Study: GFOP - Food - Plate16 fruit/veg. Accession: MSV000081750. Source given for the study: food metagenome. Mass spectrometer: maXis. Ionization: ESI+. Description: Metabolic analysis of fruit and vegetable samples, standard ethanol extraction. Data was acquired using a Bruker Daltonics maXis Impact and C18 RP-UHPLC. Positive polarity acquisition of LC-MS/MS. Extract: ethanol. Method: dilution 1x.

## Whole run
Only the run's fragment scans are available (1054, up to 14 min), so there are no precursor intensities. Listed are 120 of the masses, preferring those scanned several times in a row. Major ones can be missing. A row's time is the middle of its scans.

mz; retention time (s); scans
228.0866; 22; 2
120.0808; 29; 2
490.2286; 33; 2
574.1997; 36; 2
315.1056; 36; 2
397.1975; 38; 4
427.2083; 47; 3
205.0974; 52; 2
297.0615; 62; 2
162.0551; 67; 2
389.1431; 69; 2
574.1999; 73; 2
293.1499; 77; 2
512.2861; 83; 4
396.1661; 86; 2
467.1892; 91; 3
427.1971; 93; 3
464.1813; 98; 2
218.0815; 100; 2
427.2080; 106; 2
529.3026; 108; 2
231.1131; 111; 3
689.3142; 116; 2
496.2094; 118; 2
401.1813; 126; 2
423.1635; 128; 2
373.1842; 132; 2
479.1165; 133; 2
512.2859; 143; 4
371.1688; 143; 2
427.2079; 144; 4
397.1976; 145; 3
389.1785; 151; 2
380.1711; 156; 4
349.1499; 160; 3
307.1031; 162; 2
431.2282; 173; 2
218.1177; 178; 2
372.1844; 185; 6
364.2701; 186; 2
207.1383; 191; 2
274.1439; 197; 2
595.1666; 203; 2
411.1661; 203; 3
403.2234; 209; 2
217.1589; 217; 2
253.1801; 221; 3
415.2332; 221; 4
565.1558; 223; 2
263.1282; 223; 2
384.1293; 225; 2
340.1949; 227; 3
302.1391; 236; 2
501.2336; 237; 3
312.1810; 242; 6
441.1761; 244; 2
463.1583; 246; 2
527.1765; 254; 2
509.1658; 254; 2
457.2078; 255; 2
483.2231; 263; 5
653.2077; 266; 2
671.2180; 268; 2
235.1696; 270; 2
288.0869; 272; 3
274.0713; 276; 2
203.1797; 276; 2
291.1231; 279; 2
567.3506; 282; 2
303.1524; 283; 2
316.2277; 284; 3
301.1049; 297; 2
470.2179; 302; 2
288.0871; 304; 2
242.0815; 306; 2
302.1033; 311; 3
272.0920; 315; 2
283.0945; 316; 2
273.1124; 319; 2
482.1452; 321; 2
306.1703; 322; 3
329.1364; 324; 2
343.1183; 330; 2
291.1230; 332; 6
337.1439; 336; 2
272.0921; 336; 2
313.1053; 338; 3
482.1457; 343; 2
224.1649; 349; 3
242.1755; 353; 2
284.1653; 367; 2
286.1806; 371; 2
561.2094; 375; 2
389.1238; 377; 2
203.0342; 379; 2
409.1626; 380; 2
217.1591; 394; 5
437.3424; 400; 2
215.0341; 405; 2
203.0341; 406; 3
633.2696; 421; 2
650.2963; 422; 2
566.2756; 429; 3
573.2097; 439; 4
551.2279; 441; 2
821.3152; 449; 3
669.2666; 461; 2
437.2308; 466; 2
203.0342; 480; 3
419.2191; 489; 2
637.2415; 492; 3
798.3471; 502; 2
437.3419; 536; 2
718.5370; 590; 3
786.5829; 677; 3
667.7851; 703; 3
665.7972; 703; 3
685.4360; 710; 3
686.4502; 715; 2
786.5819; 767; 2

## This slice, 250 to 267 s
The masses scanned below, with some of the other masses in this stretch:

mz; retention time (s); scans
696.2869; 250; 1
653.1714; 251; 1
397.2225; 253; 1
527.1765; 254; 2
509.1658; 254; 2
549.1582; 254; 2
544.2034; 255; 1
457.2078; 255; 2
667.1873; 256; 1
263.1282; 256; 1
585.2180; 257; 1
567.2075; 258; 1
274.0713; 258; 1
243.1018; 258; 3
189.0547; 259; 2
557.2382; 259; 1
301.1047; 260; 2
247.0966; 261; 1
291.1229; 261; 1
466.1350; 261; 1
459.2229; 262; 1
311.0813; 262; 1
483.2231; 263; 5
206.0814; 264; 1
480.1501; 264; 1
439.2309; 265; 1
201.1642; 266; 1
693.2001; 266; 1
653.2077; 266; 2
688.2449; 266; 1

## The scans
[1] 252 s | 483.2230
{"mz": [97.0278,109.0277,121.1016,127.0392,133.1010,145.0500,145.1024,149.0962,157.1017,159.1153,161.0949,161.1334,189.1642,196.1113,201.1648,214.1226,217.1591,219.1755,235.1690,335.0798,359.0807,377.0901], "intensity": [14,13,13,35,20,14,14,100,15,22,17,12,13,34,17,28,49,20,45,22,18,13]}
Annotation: Ion C24H35O10+, likely [M+H]+ of C24H34O10; structure open. Estimated probability 0.78.
Assigned peaks: m/z 97.0278 C5H5O2+; m/z 109.0277 C6H5O2+; m/z 121.1016 C9H13+; m/z 127.0392 C6H7O3+; m/z 133.1010 C10H13+; m/z 145.0500 C6H9O4+; m/z 149.0962 C10H13O+; m/z 157.1017 C12H13+; m/z 161.1334 C12H17+; m/z 189.1642 C14H21+; m/z 217.1591 C15H21O+; m/z 235.1690 C15H23O2+

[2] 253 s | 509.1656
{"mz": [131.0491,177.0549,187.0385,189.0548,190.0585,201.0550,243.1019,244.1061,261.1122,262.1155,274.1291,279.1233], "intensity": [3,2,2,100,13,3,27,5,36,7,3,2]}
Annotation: The ion is C24H29O12+. Estimated probability 0.98.
Assigned peaks: m/z 189.0548 C11H9O3+; m/z 243.1019 C15H15O3+; m/z 261.1122 C15H17O4+

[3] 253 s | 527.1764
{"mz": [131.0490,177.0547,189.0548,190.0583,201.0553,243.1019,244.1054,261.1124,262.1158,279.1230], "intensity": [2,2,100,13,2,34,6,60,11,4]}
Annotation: The ion is C24H31O13+. Estimated probability 0.99.
Assigned peaks: m/z 189.0548 C11H9O3+; m/z 243.1019 C15H15O3+; m/z 261.1124 C15H17O4+

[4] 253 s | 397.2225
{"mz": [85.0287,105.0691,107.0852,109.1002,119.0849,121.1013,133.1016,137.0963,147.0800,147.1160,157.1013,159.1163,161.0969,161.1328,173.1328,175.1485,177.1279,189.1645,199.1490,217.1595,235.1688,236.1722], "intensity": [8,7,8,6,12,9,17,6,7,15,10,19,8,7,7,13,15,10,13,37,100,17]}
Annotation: Ion C21H33O7+, likely [M+H]+ of C21H32O7; structure open. Estimated probability 0.97.
Assigned peaks: m/z 85.0287 C4H5O2+; m/z 105.0691 C8H9+; m/z 107.0852 C8H11+; m/z 109.1002 C8H13+; m/z 119.0849 C9H11+; m/z 121.1013 C9H13+; m/z 133.1016 C10H13+; m/z 137.0963 C9H13O+; m/z 147.0800 C10H11O+; m/z 147.1160 C11H15+; m/z 157.1013 C12H13+; m/z 159.1163 C12H15+; m/z 161.0969 C11H13O+; m/z 161.1328 C12H17+; m/z 173.1328 C13H17+; m/z 175.1485 C13H19+; m/z 177.1279 C12H17O+; m/z 189.1645 C14H21+; m/z 199.1490 C15H19+ (C6H14O7 lost); m/z 217.1595 C15H21O+ (C6H12O6 lost); m/z 235.1688 C15H23O2+ (C6H10O5 lost)

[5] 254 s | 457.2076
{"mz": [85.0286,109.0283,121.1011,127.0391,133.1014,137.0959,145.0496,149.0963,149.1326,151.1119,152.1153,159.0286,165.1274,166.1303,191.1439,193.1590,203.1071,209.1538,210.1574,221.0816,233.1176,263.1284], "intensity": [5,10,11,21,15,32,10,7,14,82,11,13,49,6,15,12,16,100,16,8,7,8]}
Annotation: Ion C22H33O10+, likely [M+H]+ of C22H32O10; structure open. Estimated probability 0.95. Class: Fatty Acyls.
Assigned peaks: m/z 85.0286 C4H5O2+; m/z 109.0283 C6H5O2+; m/z 121.1011 C9H13+; m/z 127.0391 C6H7O3+; m/z 133.1014 C10H13+; m/z 137.0959 C9H13O+; m/z 145.0496 C6H9O4+; m/z 149.0963 C10H13O+; m/z 149.1326 C11H17+; m/z 151.1119 C10H15O+; m/z 159.0286 C6H7O5+; m/z 165.1274 C11H17O+; m/z 191.1439 C13H19O+; m/z 193.1590 C13H21O+; m/z 203.1071 C13H15O2+; m/z 209.1538 C13H21O2+; m/z 221.0816 C12H13O4+; m/z 233.1176 C14H17O3+; m/z 263.1284 C15H19O4+ (C7H14O6 lost)
Chance of each structure for C22H32O10 [M+H]+: CC1=CC(=O)CC(C)(C)C1C=CC(C)OC1OC(COC(=O)CC(=O)O)C(O)C(O)C1O (in silico) (15%); none of these (85%)

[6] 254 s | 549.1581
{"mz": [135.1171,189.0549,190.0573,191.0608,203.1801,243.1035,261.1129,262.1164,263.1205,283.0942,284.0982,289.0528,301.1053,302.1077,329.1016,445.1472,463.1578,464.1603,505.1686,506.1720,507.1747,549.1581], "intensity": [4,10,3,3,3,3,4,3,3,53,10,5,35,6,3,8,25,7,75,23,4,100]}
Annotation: Ion C24H30NaO13+, likely [M+Na]+ of C24H30O13; structure open. Estimated probability 0.97.
Assigned peaks: m/z 135.1171 C10H15+; m/z 189.0549 C11H9O3+; m/z 203.1801 C15H23+; m/z 261.1129 C15H17O4+; m/z 283.0942 C15H16NaO4+; m/z 289.0528 C9H14NaO9+; m/z 301.1053 C15H18NaO5+; m/z 329.1016 C18H17O6+; m/z 445.1472 C21H26NaO9+ (C3H4O4 lost); m/z 463.1578 C21H28NaO10+ (C3H2O3 lost); m/z 505.1686 C23H30NaO11+ (CO2 lost); m/z 549.1581 C24H30NaO13+ precursor

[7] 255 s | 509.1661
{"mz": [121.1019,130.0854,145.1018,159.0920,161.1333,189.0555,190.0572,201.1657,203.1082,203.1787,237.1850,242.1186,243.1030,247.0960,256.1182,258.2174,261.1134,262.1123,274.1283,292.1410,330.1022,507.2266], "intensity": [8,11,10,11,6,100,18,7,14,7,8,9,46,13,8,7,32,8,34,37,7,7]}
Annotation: Appears at about the same time as scan 6, and together they fit one molecule, C24H30O13, as [M+Na]+ there and [M+H-H2O]+ here. Without that clue: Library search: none. No confident formula. Fragments with one fitting formula: 159.0920 C10H11N2+, 145.1018 C11H13+.

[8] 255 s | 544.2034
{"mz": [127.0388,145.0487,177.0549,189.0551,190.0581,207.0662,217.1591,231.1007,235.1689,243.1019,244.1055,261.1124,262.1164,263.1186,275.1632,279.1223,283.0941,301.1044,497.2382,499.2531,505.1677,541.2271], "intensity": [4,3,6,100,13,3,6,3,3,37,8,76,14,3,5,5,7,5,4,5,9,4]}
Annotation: Comes out with scan 6, and the two masses fit one molecule, C24H30O13, as [M+Na]+ there and [M+NH4]+ here. That would make the ion C24H34NO13+.
Assigned peaks: m/z 127.0388 C6H7O3+; m/z 177.0549 C10H9O3+; m/z 189.0551 C11H9O3+; m/z 217.1591 C15H21O+; m/z 243.1019 C15H15O3+; m/z 261.1124 C15H17O4+; m/z 275.1632 C17H23O3+; m/z 279.1223 C15H19O5+

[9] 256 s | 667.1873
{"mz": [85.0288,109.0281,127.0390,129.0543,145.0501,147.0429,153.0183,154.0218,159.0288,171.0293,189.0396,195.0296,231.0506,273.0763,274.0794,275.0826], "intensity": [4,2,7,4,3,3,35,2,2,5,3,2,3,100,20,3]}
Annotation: [M+H]+ of C30H34O17; probably 6''-O-Malonylnaringin, CC1OC(OC2C(Oc3cc(O)c4c(c3)OC(c3ccc(O)cc3)CC4=O)OC(COC(=O)CC(=O)O)C(O)C2O)C(O)C(O)C1O or a near isomer. Estimated probability 0.72.
Assigned peaks: m/z 127.0390 C6H7O3+; m/z 129.0543 C6H9O3+; m/z 153.0183 C7H5O4+; m/z 171.0293 C7H7O5+; m/z 273.0763 C15H13O5+

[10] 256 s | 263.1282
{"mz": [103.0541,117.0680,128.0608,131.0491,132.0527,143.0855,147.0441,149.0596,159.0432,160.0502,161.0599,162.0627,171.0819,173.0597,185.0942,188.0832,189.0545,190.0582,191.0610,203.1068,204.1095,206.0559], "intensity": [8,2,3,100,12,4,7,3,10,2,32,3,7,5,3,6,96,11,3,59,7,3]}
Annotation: Ion C15H19O4+, likely [M+H]+ of C15H18O4; structure open. Estimated probability 0.96. Class: Coumarins and derivatives.
Assigned peaks: m/z 103.0541 C8H7+ (C7H12O4 lost); m/z 131.0491 C9H7O+ (C6H12O3 lost); m/z 143.0855 C11H11+ (C4H8O4 lost); m/z 147.0441 C9H7O2+ (C6H12O2 lost); m/z 159.0432 C10H7O2+ (C5H12O2 lost); m/z 161.0599 C10H9O2+ (C5H10O2 lost); m/z 173.0597 C11H9O2+ (C4H10O2 lost); m/z 189.0545 C11H9O3+ (C4H10O lost); m/z 203.1068 C13H15O2+ (C2H4O2 lost)
Chance of each structure for C15H18O4 [M+H]+: Osthol, COc1ccc2ccc(=O)oc2c1CCC(C)(C)O (10%); COc1ccc2ccc(=O)oc2c1CC(O)C(C)C (in silico) (7%); none of these (83%)

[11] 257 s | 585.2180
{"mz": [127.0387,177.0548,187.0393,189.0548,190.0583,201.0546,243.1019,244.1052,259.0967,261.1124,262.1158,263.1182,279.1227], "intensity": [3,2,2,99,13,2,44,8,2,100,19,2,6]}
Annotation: The ion is C27H37O14+. Estimated probability 1.00.
Assigned peaks: m/z 189.0548 C11H9O3+; m/z 243.1019 C15H15O3+; m/z 261.1124 C15H17O4+; m/z 279.1227 C15H19O5+

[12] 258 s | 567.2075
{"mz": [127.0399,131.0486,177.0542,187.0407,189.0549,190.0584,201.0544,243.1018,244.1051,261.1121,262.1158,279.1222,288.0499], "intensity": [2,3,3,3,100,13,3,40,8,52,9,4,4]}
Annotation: The ion is C27H35O13+. Estimated probability 0.97.
Assigned peaks: m/z 189.0549 C11H9O3+; m/z 243.1018 C15H15O3+; m/z 261.1121 C15H17O4+

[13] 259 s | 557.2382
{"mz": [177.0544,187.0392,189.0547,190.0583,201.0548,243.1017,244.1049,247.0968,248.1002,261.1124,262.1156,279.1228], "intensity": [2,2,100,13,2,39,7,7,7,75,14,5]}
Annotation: The ion is C30H37O10+. Estimated probability 0.99.
Assigned peaks: m/z 189.0547 C11H9O3+; m/z 243.1017 C15H15O3+; m/z 247.0968 C14H15O4+; m/z 261.1124 C15H17O4+; m/z 279.1228 C15H19O5+

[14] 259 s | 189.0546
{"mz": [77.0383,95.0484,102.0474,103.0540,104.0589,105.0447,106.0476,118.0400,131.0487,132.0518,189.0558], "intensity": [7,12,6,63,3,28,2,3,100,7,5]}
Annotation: The ion is C11H9O3+. Estimated probability 0.99.
Assigned peaks: m/z 77.0383 C6H5+ (C5H4O3 lost); m/z 103.0540 C8H7+ (C3H2O3 lost); m/z 131.0487 C9H7O+ (C2H2O2 lost); m/z 189.0558 C11H9O3+ precursor
Chance of each structure for C11H10O4 [M+H-H2O]+: 8-(hydroxymethyl)-7-methoxy-2H-chromen-2-one, COc1ccc2ccc(=O)oc2c1CO (11%); none of these (89%)

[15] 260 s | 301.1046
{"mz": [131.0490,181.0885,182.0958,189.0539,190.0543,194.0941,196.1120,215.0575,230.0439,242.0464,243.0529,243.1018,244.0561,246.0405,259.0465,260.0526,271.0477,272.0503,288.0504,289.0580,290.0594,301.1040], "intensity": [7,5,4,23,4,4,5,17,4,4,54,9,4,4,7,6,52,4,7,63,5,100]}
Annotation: Reads as metal adduct ion. Estimated probability 0.58.

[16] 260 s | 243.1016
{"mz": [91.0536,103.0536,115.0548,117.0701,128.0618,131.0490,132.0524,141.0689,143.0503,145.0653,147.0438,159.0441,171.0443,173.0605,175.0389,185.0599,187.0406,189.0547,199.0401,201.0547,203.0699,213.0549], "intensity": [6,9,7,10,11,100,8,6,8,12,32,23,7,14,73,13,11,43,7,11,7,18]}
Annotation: The ion is C15H15O3+. Estimated probability 1.00.
Assigned peaks: m/z 91.0536 C7H7+ (C8H8O3 lost); m/z 103.0536 C8H7+ (C7H8O3 lost); m/z 115.0548 C9H7+ (C6H8O3 lost); m/z 117.0701 C9H9+ (C6H6O3 lost); m/z 128.0618 C10H8+•; m/z 131.0490 C9H7O+ (C6H8O2 lost); m/z 141.0689 C11H9+ (C4H6O3 lost); m/z 145.0653 C10H9O+ (C5H6O2 lost); m/z 147.0438 C9H7O2+ (C6H8O lost); m/z 159.0441 C10H7O2+ (C5H8O lost); m/z 171.0443 C11H7O2+ (C4H8O lost); m/z 173.0605 C11H9O2+ (C4H6O lost); m/z 175.0389 C10H7O3+ (C5H8 lost); m/z 185.0599 C12H9O2+ (C3H6O lost); m/z 189.0547 C11H9O3+ (C4H6 lost); m/z 201.0547 C12H9O3+ (C3H6 lost); m/z 203.0699 C12H11O3+ (C3H4 lost); m/z 213.0549 C13H9O3+ (C2H6 lost)

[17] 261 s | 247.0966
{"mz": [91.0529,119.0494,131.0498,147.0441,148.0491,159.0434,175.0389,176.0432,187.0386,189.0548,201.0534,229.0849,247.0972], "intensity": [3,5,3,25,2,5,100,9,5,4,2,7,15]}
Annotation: The ion is C14H15O4+. Estimated probability 1.00. Class: Coumarins and derivatives.
Assigned peaks: m/z 119.0494 C8H7O+ (C6H8O3 lost); m/z 147.0441 C9H7O2+ (C5H8O2 lost); m/z 159.0434 C10H7O2+ (C4H8O2 lost); m/z 175.0389 C10H7O3+ (C4H8O lost); m/z 187.0386 C11H7O3+ (C3H8O lost); m/z 229.0849 C14H13O3+ (H2O lost); m/z 247.0972 C14H15O4+ precursor

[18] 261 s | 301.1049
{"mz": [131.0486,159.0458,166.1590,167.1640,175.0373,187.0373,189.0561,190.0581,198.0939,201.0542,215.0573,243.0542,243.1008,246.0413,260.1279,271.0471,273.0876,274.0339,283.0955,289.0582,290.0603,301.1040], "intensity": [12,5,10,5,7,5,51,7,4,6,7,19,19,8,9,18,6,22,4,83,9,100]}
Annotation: Reads as metal adduct ion. Estimated probability 0.58.

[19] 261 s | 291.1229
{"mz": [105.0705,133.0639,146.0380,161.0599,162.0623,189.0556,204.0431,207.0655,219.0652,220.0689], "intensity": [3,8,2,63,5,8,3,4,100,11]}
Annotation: Ion C16H19O5+, likely [M+H]+ of C16H18O5; structure open. Estimated probability 0.84.
Assigned peaks: m/z 133.0639 C9H9O+ (C7H10O4 lost); m/z 161.0599 C10H9O2+ (C6H10O3 lost); m/z 207.0655 C11H11O4+ (C5H8O lost); m/z 219.0652 C12H11O4+ (C4H8O lost)
Chance of each structure: Isosibiricin, COc1cc(OC)c2ccc(=O)oc2c1CC(=O)C(C)C as [M+H]+ (10%); Sibiricin, COc1cc(OC)c2ccc(=O)oc2c1CC1OC1(C)C as [M+H]+ (4%); Isomexoticin, COc1cc(OC)c2ccc(=O)oc2c1CC(O)C(C)(C)O as [M+H-H2O]+ (3%); none of these (83%)

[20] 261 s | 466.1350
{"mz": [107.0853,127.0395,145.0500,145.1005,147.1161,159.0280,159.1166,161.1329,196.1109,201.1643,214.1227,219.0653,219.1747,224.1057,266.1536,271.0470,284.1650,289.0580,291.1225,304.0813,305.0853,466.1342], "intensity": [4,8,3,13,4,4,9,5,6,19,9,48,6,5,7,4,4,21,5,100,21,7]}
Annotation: Ion C21H24NO11+, likely [M+H]+ of C21H23NO11; structure open. Estimated probability 0.97.
Assigned peaks: m/z 127.0395 C6H7O3+; m/z 145.1005 C11H13+; m/z 147.1161 C11H15+; m/z 159.1166 C12H15+; m/z 161.1329 C12H17+; m/z 201.1643 C15H21+; m/z 214.1227 C14H16NO+; m/z 219.0653 C12H11O4+; m/z 266.1536 C18H20NO+ (C3H4O10 lost); m/z 289.0580 C14H11NO6+•; m/z 291.1225 C16H19O5+ (C5H5NO6 lost); m/z 304.0813 C15H14NO6+ (C6H10O5 lost); m/z 466.1342 C21H24NO11+ precursor

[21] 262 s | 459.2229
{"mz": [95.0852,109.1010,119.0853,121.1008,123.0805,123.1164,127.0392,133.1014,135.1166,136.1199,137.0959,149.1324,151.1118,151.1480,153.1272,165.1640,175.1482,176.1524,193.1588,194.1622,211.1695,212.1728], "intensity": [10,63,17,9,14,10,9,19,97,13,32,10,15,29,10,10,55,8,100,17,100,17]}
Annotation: [M+H]+ of C22H34O10; a weak lead is CC1=CC(=O)CC(C)(C)C1CCC(C)OC1OC(COC(=O)CC(=O)O)C(O)C(O)C1O or something close to it. Estimated probability 0.68. Class: Fatty Acyls.
Assigned peaks: m/z 95.0852 C7H11+; m/z 109.1010 C8H13+; m/z 119.0853 C9H11+; m/z 121.1008 C9H13+; m/z 123.0805 C8H11O+; m/z 123.1164 C9H15+; m/z 127.0392 C6H7O3+; m/z 133.1014 C10H13+; m/z 135.1166 C10H15+; m/z 137.0959 C9H13O+; m/z 149.1324 C11H17+; m/z 151.1118 C10H15O+; m/z 151.1480 C11H19+; m/z 153.1272 C10H17O+; m/z 165.1640 C12H21+; m/z 175.1482 C13H19+; m/z 193.1588 C13H21O+; m/z 211.1695 C13H23O2+

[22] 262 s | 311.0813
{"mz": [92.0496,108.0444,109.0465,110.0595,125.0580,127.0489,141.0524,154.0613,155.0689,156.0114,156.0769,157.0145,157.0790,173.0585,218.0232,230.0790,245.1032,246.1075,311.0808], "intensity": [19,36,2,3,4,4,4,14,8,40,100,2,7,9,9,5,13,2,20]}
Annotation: Likely Sulfadimethoxine, COc1cc(NS(=O)(=O)c2ccc(N)cc2)nc(OC)n1 (C12H14N4O4S, [M+H]+). Estimated probability 0.79.
Assigned peaks: m/z 92.0496 C6H6N+; m/z 108.0444 C6H6NO+; m/z 154.0613 C6H8N3O2+ (C6H7NO2S lost); m/z 156.0114 C6H6NO2S+ (C6H9N3O2 lost); m/z 156.0769 C6H10N3O2+ (C6H5NO2S lost); m/z 218.0232 C6H8N3O4S+ (C6H7N lost); m/z 245.1032 C12H13N4O2+ (H2O2S lost); m/z 311.0808 C12H15N4O4S+ precursor
Chance of each structure for C12H14N4O4S [M+H]+: Sulfadimethoxine, COc1cc(NS(=O)(=O)c2ccc(N)cc2)nc(OC)n1 (79%); sulphamoprine, COc1cc(OC)nc(NS(=O)(=O)c2ccc(N)cc2)n1 (9%); Sulfadoxine, COc1ncnc(NS(=O)(=O)c2ccc(N)cc2)c1OC (5%); none of these (7%)

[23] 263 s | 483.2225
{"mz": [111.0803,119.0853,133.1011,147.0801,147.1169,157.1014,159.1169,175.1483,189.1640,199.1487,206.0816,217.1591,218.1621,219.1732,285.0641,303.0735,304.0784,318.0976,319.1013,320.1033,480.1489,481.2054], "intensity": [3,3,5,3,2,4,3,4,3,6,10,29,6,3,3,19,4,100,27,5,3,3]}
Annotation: The ion is C24H35O10+. A better scan would help confirm this.

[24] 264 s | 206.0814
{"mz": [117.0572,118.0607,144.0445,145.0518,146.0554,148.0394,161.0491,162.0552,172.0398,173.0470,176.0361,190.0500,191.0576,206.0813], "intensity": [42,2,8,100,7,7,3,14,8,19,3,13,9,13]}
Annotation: Level 3: related to the [M+CH3CN+H]+ ion of 3-ethyl-6-hydroxyphthalide, CCC1OC(=O)c2cc(O)ccc21, with -CH2 (-14.0157 Da). That gives C9H8O3 ([M+CH3CN+H]+). Reads as one CH2 fewer (demethylated form or lower homolog). Treat the relationship as a lead only.
Assigned peaks: m/z 117.0572 C8H7N+•; m/z 144.0445 C9H6NO+ (C2H6O2 lost); m/z 145.0518 C9H7NO+•; m/z 148.0394 C8H6NO2+ (C3H6O lost); m/z 162.0552 C9H8NO2+ (C2H4O lost); m/z 172.0398 C10H6NO2+; m/z 173.0470 C10H7NO2+•; m/z 190.0500 C10H8NO3+ (CH4 lost); m/z 206.0813 C11H12NO3+ precursor

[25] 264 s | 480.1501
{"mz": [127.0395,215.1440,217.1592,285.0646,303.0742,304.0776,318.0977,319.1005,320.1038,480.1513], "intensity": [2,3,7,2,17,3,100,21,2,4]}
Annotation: Ion C22H26NO11+, likely [M+H]+ of C22H25NO11; structure open. Estimated probability 0.84. Class: Quinolines and derivatives.
Assigned peaks: m/z 217.1592 C15H21O+; m/z 303.0742 C15H13NO6+•; m/z 318.0977 C16H16NO6+ (C6H10O5 lost); m/z 480.1513 C22H26NO11+ precursor

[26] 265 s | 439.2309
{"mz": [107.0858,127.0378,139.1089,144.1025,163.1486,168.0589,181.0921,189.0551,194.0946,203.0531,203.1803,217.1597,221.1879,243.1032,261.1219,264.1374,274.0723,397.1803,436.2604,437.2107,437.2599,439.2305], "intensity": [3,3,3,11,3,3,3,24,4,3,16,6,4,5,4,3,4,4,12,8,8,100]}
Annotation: Ion formula probably C21H36NaO8+.

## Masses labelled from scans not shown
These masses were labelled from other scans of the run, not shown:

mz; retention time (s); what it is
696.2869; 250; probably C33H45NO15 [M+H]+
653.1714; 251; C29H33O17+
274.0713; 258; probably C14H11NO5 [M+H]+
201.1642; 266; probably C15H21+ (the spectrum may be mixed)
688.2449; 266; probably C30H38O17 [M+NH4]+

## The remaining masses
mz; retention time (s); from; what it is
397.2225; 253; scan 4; probably C21H32O7 [M+H]+
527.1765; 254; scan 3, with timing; probably [M+H]+ of the molecule that gives 544.2034 (C24H30O13)
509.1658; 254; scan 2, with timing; probably [M+H-H2O]+ of the molecule that gives 544.2034 (C24H30O13)
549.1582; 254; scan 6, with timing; probably [M+Na]+ of the molecule that gives 544.2034 (C24H30O13)
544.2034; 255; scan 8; probably C24H30O13 [M+NH4]+
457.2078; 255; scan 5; probably C22H32O10 [M+H]+
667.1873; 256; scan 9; likely 6''-O-Malonylnaringin or an isomer, C30H34O17 [M+H]+
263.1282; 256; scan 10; probably C15H18O4 [M+H]+
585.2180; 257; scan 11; C27H37O14+
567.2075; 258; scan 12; C27H35O13+
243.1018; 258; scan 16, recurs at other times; C15H15O3+ (perhaps background, or a peak's tail)
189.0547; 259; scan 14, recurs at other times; C11H9O3+ (perhaps background, or a peak's tail)
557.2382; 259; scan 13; C30H37O10+
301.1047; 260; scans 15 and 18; probably a metal adduct ion
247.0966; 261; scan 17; C14H15O4+
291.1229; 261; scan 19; probably C16H18O5 [M+H]+
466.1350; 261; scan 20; probably C21H23NO11 [M+H]+
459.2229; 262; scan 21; tentatively CC1=CC(=O)CC(C)(C)C1CCC(C)OC1OC(COC(=O)CC(=O)O)C(O)C(O)C1O or an isomer, C22H34O10 [M+H]+
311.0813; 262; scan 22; likely Sulfadimethoxine, C12H14N4O4S [M+H]+, often an added standard
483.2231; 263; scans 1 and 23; probably C24H34O10 [M+H]+
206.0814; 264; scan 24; probably C9H8O3 [M+CH3CN+H]+
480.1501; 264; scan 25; probably C22H25NO11 [M+H]+
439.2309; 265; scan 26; tentatively C21H36NaO8+
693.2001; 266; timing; probably [M+Na]+ of the molecule that gives 688.2449 (C30H38O17)
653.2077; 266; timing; probably [M+H-H2O]+ of the molecule that gives 688.2449 (C30H38O17)

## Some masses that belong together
- At 255 s, 4 masses probably come from one molecule, C24H30O13: 544.2034 [M+NH4]+, 527.1765 [M+H]+, 549.1582 [M+Na]+ and 509.1658 [M+H-H2O]+.
- At 266 s, 3 masses probably come from one molecule, C30H38O17: 688.2449 [M+NH4]+, 693.2001 [M+Na]+ and 653.2077 [M+H-H2O]+.